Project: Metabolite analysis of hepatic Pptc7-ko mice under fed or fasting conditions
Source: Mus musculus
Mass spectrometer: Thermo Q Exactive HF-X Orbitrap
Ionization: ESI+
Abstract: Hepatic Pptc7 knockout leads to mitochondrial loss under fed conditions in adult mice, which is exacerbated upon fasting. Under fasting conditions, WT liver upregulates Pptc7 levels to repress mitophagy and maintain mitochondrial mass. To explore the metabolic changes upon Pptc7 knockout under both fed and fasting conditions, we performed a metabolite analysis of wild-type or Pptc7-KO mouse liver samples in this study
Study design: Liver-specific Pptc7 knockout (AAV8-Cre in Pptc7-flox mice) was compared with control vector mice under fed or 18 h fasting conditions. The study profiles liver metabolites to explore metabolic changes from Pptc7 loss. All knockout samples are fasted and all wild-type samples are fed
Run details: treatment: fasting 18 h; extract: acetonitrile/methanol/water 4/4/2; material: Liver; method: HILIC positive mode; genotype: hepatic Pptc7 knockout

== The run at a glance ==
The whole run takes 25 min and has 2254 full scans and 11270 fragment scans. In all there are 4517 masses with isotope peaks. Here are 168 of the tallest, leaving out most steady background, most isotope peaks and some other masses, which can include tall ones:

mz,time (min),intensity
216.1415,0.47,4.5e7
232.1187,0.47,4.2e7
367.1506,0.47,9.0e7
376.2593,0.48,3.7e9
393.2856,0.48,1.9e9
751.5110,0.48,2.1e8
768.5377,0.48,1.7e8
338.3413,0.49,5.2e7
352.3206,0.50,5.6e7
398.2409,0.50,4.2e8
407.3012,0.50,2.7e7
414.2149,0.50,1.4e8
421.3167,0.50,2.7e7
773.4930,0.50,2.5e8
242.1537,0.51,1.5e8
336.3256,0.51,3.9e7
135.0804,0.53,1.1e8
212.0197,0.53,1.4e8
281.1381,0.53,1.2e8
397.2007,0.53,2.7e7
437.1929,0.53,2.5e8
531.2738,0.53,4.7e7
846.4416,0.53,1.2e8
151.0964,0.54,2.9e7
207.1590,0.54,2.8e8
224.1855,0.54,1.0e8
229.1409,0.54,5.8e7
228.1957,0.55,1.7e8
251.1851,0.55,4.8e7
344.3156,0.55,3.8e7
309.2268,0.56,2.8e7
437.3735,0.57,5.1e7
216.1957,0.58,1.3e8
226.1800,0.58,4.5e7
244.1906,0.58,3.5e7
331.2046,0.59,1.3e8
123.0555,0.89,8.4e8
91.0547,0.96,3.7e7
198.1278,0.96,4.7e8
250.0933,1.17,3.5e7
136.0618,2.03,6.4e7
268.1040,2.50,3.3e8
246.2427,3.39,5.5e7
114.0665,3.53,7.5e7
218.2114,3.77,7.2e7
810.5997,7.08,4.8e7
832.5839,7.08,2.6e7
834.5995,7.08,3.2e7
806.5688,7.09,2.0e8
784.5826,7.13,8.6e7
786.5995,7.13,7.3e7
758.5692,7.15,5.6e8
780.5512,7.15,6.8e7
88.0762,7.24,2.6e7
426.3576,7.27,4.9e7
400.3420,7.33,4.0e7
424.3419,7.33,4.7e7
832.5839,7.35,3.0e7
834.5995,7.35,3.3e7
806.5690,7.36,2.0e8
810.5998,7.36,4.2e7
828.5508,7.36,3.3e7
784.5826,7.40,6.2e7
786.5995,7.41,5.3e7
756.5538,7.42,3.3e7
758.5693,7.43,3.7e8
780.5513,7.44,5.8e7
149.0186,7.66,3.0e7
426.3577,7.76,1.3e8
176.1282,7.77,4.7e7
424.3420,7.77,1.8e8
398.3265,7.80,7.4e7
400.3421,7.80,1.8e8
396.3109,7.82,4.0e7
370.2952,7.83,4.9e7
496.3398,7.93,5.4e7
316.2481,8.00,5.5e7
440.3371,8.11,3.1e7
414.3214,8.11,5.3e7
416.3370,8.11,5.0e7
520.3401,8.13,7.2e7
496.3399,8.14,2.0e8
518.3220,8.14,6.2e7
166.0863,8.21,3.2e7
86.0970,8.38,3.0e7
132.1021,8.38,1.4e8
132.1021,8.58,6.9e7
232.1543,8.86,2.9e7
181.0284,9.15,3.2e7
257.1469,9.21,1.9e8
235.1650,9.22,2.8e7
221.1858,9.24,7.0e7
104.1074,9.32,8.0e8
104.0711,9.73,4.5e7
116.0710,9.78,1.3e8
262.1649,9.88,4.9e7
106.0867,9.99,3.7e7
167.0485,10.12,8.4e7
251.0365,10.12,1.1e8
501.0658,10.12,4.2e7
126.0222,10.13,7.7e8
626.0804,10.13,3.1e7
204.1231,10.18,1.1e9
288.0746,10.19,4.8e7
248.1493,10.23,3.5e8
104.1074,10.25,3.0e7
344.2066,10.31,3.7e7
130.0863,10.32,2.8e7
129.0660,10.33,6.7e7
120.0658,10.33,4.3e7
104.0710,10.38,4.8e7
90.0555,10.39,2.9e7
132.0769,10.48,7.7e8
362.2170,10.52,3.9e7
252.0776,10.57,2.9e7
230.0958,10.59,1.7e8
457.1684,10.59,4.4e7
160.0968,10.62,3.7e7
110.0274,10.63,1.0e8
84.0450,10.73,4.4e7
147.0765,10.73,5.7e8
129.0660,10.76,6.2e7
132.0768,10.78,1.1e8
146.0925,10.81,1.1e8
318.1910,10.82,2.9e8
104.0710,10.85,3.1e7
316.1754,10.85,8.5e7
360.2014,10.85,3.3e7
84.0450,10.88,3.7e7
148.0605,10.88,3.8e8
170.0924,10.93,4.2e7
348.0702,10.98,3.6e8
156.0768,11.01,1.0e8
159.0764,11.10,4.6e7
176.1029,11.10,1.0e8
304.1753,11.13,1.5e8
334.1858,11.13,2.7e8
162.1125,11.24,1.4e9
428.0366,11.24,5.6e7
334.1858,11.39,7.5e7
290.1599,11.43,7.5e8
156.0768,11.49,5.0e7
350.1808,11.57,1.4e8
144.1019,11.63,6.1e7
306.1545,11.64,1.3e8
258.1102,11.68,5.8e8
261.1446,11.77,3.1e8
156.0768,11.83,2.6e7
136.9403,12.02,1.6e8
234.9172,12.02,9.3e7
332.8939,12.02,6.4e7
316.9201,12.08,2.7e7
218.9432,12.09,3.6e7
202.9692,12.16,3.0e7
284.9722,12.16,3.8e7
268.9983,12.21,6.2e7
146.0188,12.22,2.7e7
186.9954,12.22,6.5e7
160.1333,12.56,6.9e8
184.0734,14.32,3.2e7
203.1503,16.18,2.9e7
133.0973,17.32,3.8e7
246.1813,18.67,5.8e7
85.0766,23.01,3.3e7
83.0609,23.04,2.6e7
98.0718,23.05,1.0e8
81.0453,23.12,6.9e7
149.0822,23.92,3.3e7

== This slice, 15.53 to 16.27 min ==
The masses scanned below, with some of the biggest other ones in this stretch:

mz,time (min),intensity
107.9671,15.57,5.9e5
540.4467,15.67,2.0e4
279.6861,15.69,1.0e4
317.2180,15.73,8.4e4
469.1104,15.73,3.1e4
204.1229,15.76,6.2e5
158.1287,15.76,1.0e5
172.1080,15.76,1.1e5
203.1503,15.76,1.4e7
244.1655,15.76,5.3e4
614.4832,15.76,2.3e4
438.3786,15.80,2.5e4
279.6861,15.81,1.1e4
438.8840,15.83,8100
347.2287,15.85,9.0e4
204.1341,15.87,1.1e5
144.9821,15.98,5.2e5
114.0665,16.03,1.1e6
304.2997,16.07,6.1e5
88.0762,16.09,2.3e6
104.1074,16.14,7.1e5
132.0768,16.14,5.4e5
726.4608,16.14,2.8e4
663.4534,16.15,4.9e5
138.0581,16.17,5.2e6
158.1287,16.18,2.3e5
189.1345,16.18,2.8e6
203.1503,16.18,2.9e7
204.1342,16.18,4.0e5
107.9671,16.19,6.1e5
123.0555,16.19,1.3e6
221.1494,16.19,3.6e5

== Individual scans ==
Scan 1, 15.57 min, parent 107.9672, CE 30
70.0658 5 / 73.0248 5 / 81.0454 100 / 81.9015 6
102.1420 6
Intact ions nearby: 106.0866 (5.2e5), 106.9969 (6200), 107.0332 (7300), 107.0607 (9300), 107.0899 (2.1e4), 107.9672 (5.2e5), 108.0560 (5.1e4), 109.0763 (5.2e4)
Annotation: Unassigned.

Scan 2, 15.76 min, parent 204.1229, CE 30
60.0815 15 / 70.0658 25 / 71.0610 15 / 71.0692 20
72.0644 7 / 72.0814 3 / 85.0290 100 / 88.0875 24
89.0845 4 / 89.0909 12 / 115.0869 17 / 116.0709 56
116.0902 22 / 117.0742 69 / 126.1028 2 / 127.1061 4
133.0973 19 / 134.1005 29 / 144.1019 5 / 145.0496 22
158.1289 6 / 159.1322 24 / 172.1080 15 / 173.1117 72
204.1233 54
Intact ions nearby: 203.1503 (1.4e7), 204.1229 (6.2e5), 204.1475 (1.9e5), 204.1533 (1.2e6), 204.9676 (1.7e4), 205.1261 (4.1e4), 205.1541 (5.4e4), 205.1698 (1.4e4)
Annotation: Composition C9H18NO4+; not identified further. The spectrum may be mixed.

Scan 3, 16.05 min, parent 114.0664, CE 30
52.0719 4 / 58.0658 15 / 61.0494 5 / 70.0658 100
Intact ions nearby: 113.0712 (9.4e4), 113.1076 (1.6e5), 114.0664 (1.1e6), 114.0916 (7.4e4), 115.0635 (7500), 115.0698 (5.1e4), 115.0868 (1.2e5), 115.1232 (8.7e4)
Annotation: Best ion formula, uncertain: C4H8N3O+.

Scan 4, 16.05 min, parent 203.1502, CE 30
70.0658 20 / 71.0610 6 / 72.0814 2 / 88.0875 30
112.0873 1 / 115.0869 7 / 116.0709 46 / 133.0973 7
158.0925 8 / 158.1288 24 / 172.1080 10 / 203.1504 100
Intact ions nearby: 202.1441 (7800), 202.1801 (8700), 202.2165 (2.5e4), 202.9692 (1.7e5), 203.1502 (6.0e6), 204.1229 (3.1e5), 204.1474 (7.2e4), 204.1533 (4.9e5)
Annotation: Tentatively Symmetric dimethylarginine, CN=C(NC)NCCCC(N)C(=O)O (C8H18N4O2, [M+H]+).
Assigned peaks:
203.1504: C8H19N4O2+ (precursor)
172.1080: C7H14N3O2+ (CH5N lost)
158.1288: C7H16N3O+ (CH3NO lost)
158.0925: C6H12N3O2+ (C2H7N lost)
133.0973: C5H13N2O2+ (C3H6N2 lost)
116.0709: C5H10NO2+ (C3H9N3 lost)
115.0869: C5H11N2O+ (C3H8N2O lost)
88.0875: C3H10N3+
72.0814: C4H10N+
71.0610: C3H7N2+
70.0658: C4H8N+
Possible structures for C8H18N4O2 [M+H]+ (probability):
Symmetric dimethylarginine, CN=C(NC)NCCCC(N)C(=O)O 0.53
N,N-dimethylarginine, [H]N=C(NCCCC(N)C(=O)O)N(C)C 0.12
none of these 0.35

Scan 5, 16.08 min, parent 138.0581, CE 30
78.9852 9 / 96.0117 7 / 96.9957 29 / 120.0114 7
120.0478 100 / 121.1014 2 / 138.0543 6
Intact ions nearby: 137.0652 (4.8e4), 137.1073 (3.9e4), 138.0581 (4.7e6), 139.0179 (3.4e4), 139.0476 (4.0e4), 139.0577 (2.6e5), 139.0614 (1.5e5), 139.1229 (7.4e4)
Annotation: Precursor loses H2O to 120.0478. Ranked ion formulas (unconfirmed): C4H12NO2S+, score 0.78. If right, neutral C4H11NO2S, [M+H]+. If C4H12NO2S+: assigned ions: 120.0478 C4H10NOS+, 96.0117 CH6NO2S+, 78.9852 CH3O2S+.

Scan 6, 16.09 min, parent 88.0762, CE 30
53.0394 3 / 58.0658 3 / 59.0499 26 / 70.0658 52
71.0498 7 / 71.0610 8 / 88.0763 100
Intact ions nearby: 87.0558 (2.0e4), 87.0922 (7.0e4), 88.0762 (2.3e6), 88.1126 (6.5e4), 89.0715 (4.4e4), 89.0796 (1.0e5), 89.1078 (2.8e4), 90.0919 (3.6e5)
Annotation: Likely formula C4H9NO ([M+H]+, ion C4H10NO+).
Assigned peaks:
88.0763: C4H10NO+ (precursor)
71.0498: C4H7O+ (NH3 lost)
70.0658: C4H8N+ (H2O lost)
59.0499: C3H7O+ (CH3N lost)
58.0658: C3H8N+ (CH2O lost)
53.0394: C4H5+ (H2O + NH3 lost)
Possible structures for C4H9NO [M+H]+ (probability):
3-aminobut-3-en-2-ol, C=C(N)C(C)O 0.12
1-aminobut-3-en-1-ol, C=CCC(N)O 0.04
2-methylazetidin-2-ol, CC1(O)CCN1 0.04
none of these 0.80

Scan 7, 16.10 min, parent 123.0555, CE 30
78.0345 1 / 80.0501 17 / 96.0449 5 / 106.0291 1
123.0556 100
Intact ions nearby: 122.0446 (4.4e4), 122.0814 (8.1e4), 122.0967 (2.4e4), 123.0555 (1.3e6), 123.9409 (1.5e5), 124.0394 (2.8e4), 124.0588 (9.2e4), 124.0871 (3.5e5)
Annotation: Tentatively Nicotinamide, NC(=O)c1cccnc1 (C6H6N2O, [M+H]+). Likely class: Pyridines and derivatives.
Assigned peaks:
123.0556: C6H7N2O+ (precursor)
106.0291: C6H4NO+ (NH3 lost)
96.0449: C5H6NO+ (HCN lost)
80.0501: C5H6N+ (HNCO lost)
Possible structures for C6H6N2O [M+H]+ (probability):
Nicotinamide, NC(=O)c1cccnc1 0.65
none of these 0.35

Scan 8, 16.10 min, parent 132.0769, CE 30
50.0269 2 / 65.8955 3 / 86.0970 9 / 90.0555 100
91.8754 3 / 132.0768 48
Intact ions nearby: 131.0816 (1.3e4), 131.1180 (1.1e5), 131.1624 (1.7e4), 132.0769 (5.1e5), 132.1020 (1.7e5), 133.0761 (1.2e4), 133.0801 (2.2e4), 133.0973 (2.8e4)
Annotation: Likely formula C4H9N3O2 ([M+H]+, ion C4H10N3O2+). Likely class: Carboxylic acids and derivatives.
Assigned peaks:
132.0768: C4H10N3O2+ (precursor)
90.0555: C3H8NO2+ (CH2N2 lost)
Possible structures for C4H9N3O2 [M+H]+ (probability):
Creatine, CN(CC(=O)O)C(=N)N 0.32
2-carbamimidamidopropanoic acid, CC(NC(=N)N)C(=O)O 0.06
3-Guanidinopropionic acid, NC(N)=NCCC(=O)O 0.03
none of these 0.59

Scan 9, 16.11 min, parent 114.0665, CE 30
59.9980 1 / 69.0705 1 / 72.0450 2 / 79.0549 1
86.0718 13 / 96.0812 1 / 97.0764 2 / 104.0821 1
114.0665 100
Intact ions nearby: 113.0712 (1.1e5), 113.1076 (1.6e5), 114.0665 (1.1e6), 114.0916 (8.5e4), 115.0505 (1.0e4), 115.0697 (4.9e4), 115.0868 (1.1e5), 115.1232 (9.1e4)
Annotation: [M+H]+ of C4H7N3O; a weak lead is Creatinine, CN1CC(=O)NC1=N or something close to it. Likely class: Carboxylic acids and derivatives.
Assigned peaks:
114.0665: C4H8N3O+ (precursor)
86.0718: C3H8N3+ (CO lost)
72.0450: C3H6NO+ (CH2N2 lost)
Possible structures (probability):
Creatinine, CN1CC(=O)NC1=N as [M+H]+ 0.38
Creatine, CN(CC(=O)O)C(=N)N as [M+H-H2O]+ 0.07
none of these 0.55

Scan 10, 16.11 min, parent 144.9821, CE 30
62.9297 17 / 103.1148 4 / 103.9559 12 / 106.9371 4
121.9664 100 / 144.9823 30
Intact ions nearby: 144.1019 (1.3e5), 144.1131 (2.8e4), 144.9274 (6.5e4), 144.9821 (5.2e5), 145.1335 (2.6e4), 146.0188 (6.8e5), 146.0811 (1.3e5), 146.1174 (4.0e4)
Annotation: Likely inorganic or metal-containing ion.

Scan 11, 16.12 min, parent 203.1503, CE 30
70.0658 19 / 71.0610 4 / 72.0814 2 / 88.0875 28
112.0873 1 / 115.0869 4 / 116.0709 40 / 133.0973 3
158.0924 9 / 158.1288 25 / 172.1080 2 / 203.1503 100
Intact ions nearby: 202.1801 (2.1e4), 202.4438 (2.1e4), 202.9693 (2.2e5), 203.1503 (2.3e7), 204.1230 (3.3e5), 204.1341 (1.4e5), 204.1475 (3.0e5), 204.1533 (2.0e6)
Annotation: Tentatively Symmetric dimethylarginine, CN=C(NC)NCCCC(N)C(=O)O (C8H18N4O2, [M+H]+). Likely class: Carboxylic acids and derivatives.
Assigned peaks:
203.1503: C8H19N4O2+ (precursor)
172.1080: C7H14N3O2+ (CH5N lost)
158.1288: C7H16N3O+ (CH3NO lost)
158.0924: C6H12N3O2+ (C2H7N lost)
133.0973: C5H13N2O2+ (C3H6N2 lost)
116.0709: C5H10NO2+ (C3H9N3 lost)
115.0869: C5H11N2O+ (C3H8N2O lost)
88.0875: C3H10N3+
72.0814: C4H10N+
71.0610: C3H7N2+
70.0658: C4H8N+
Possible structures for C8H18N4O2 [M+H]+ (probability):
Symmetric dimethylarginine, CN=C(NC)NCCCC(N)C(=O)O 0.53
N,N-dimethylarginine, [H]N=C(NCCCC(N)C(=O)O)N(C)C 0.12
none of these 0.35

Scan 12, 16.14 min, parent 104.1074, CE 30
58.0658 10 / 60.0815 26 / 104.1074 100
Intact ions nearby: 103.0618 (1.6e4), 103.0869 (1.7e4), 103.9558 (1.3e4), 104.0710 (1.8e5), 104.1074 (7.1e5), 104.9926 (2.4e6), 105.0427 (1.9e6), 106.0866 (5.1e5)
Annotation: [M]+ of C5H14NO, probably Choline, C[N+](C)(C)CCO. Likely class: Organonitrogen compounds. This scan alone may not settle the call.
Assigned peaks:
104.1074: C5H14NO+ (precursor)
60.0815: C3H10N+ protonated trimethylamine
58.0658: C3H8N+ dimethyliminium
Possible structures for C5H14NO [M]+ (probability):
Choline, C[N+](C)(C)CCO 0.87
none of these 0.13

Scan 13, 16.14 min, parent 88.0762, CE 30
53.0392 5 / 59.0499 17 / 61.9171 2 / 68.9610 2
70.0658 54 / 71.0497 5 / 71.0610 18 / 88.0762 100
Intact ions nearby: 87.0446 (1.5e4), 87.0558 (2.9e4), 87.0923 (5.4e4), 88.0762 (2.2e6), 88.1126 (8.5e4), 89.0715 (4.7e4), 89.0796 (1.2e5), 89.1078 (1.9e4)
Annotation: Likely formula C4H9NO ([M+H]+, ion C4H10NO+).
Assigned peaks:
88.0762: C4H10NO+ (precursor)
71.0497: C4H7O+ (NH3 lost)
70.0658: C4H8N+ (H2O lost)
59.0499: C3H7O+ (CH3N lost)
53.0392: C4H5+ (H2O + NH3 lost)
Possible structures for C4H9NO [M+H]+ (probability):
3-aminobut-3-en-2-ol, C=C(N)C(C)O 0.12
1-aminobut-3-en-1-ol, C=CCC(N)O 0.04
2-methylazetidin-2-ol, CC1(O)CCN1 0.04
none of these 0.80

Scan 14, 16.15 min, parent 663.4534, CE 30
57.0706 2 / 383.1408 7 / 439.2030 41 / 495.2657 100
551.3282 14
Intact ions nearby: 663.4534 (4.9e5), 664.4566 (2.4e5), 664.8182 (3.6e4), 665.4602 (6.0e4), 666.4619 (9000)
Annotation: Composition C42H64O4P+; not identified further.

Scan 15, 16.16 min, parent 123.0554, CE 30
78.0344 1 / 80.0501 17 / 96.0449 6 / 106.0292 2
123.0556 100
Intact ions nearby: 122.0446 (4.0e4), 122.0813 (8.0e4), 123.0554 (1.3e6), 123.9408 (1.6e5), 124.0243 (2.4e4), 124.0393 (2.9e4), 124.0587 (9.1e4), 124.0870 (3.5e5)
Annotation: Tentatively Nicotinamide, NC(=O)c1cccnc1 (C6H6N2O, [M+H]+). Likely class: Pyridines and derivatives.
Assigned peaks:
123.0556: C6H7N2O+ (precursor)
106.0292: C6H4NO+ (NH3 lost)
96.0449: C5H6NO+ (HCN lost)
80.0501: C5H6N+ (HNCO lost)
Possible structures for C6H6N2O [M+H]+ (probability):
Nicotinamide, NC(=O)c1cccnc1 0.65
none of these 0.35

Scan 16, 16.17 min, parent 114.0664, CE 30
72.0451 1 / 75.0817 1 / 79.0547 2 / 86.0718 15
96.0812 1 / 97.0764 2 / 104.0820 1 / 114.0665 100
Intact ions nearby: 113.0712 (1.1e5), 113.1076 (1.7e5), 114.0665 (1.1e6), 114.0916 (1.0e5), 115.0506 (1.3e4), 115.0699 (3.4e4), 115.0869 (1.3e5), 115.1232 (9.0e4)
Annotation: [M+H]+ of C4H7N3O; a weak lead is Creatinine, CN1CC(=O)NC1=N or something close to it.
Assigned peaks:
114.0665: C4H8N3O+ (precursor)
86.0718: C3H8N3+ (CO lost)
72.0451: C3H6NO+ (CH2N2 lost)
Possible structures (probability):
Creatinine, CN1CC(=O)NC1=N as [M+H]+ 0.38
Creatine, CN(CC(=O)O)C(=N)N as [M+H-H2O]+ 0.07
none of these 0.55

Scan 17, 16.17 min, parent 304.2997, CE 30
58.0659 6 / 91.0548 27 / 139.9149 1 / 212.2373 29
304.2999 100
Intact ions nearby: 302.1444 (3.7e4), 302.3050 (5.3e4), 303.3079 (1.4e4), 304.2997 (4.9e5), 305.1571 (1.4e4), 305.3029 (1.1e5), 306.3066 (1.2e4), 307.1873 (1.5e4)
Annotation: [M]+ of C21H38N; a weak lead is Benzododecinium, CCCCCCCCCCCC[N+](C)(C)Cc1ccccc1 or something close to it.
Assigned peaks:
304.2999: C21H38N+ (precursor)
212.2373: C14H30N+ (C7H8 lost)
91.0548: C7H7+
58.0659: C3H8N+

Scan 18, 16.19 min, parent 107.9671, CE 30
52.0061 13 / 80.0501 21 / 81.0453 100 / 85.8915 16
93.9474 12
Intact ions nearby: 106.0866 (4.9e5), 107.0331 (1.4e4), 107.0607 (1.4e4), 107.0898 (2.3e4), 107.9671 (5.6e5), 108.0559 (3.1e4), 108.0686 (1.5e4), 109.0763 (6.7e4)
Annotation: Unassigned.

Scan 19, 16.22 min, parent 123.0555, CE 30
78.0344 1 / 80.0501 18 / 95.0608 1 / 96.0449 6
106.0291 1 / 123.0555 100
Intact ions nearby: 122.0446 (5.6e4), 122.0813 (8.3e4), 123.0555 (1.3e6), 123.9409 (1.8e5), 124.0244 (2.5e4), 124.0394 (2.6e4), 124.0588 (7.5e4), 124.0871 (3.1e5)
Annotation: Tentatively Nicotinamide, NC(=O)c1cccnc1 (C6H6N2O, [M+H]+). Likely class: Pyridines and derivatives.
Assigned peaks:
123.0555: C6H7N2O+ (precursor)
106.0291: C6H4NO+ (NH3 lost)
96.0449: C5H6NO+ (HCN lost)
80.0501: C5H6N+ (HNCO lost)
78.0344: C5H4N+ (CH3NO lost)
Possible structures for C6H6N2O [M+H]+ (probability):
Nicotinamide, NC(=O)c1cccnc1 0.64
none of these 0.36

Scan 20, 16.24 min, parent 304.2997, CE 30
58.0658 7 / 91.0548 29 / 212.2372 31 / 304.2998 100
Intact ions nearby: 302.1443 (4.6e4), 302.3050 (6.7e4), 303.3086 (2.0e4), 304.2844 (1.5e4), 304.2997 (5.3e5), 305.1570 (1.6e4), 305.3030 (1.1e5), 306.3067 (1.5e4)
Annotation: [M]+ of C21H38N; a weak lead is Benzododecinium, CCCCCCCCCCCC[N+](C)(C)Cc1ccccc1 or something close to it. Likely class: Benzene and substituted derivatives.
Assigned peaks:
304.2998: C21H38N+ (precursor)
212.2372: C14H30N+ (C7H8 lost)
91.0548: C7H7+
58.0658: C3H8N+

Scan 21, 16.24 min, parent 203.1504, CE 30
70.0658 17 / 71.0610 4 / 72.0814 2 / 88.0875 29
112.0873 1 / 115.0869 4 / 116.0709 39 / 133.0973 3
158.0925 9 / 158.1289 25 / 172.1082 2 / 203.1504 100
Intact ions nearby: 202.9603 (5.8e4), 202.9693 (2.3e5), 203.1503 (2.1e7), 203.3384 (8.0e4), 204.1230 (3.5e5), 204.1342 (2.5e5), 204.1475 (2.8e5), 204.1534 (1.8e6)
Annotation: Tentatively Symmetric dimethylarginine, CN=C(NC)NCCCC(N)C(=O)O (C8H18N4O2, [M+H]+). Likely class: Carboxylic acids and derivatives.
Assigned peaks:
203.1504: C8H19N4O2+ (precursor)
158.1289: C7H16N3O+ (CH3NO lost)
158.0925: C6H12N3O2+ (C2H7N lost)
133.0973: C5H13N2O2+ (C3H6N2 lost)
116.0709: C5H10NO2+ (C3H9N3 lost)
115.0869: C5H11N2O+ (C3H8N2O lost)
88.0875: C3H10N3+
72.0814: C4H10N+
71.0610: C3H7N2+
70.0658: C4H8N+
Possible structures for C8H18N4O2 [M+H]+ (probability):
Symmetric dimethylarginine, CN=C(NC)NCCCC(N)C(=O)O 0.53
N,N-dimethylarginine, [H]N=C(NCCCC(N)C(=O)O)N(C)C 0.12
none of these 0.35

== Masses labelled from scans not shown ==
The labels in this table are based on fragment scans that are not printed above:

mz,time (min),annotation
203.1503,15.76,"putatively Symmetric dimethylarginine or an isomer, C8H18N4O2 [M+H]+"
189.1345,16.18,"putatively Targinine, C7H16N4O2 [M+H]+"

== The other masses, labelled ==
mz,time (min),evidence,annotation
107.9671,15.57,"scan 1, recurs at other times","unlabelled (perhaps background, or a peak's tail)"
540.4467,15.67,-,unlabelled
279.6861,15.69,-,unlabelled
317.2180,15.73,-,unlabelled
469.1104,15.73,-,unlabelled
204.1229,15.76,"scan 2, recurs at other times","probably C9H18NO4+ (the spectrum may be mixed) (perhaps background, or a peak's tail)"
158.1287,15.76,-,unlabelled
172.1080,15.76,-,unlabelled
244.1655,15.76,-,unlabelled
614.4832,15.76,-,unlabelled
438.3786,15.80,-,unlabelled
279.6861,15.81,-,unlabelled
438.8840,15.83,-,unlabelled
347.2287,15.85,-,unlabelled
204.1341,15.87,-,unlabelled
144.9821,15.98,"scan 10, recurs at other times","probably an inorganic or metal-containing ion (perhaps background, or a peak's tail)"
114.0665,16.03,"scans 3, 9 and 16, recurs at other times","tentatively Creatinine or an isomer, C4H7N3O [M+H]+ (perhaps background, or a peak's tail)"
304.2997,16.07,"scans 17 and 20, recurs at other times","tentatively Benzododecinium or an isomer, C21H38N [M]+, usually a lab contaminant (perhaps background, or a peak's tail)"
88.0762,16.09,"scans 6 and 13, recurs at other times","probably C4H9NO [M+H]+ (perhaps background, or a peak's tail)"
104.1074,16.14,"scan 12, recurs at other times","likely Choline, C5H14NO [M]+ (perhaps background, or a peak's tail)"
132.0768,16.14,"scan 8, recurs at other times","probably C4H9N3O2 [M+H]+ (perhaps background, or a peak's tail)"
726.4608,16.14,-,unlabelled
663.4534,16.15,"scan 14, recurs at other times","probably C42H64O4P+ (perhaps background, or a peak's tail)"
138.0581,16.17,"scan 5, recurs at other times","unlabelled (perhaps background, or a peak's tail)"
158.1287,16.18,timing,probably an in-source fragment of the molecule that gives 203.1503 (tentatively Symmetric dimethylarginine)
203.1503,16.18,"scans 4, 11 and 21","tentatively Symmetric dimethylarginine, C8H18N4O2 [M+H]+"
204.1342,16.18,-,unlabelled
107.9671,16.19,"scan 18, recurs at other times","unlabelled (perhaps background, or a peak's tail)"
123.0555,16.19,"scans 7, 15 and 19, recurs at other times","tentatively Nicotinamide, C6H6N2O [M+H]+ (perhaps background, or a peak's tail)"
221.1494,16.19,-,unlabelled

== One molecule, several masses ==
- At 16.18 min, 2 masses probably come from one molecule, tentatively Symmetric dimethylarginine (C8H18N4O2): 203.1503 [M+H]+ and 158.1287 fragment.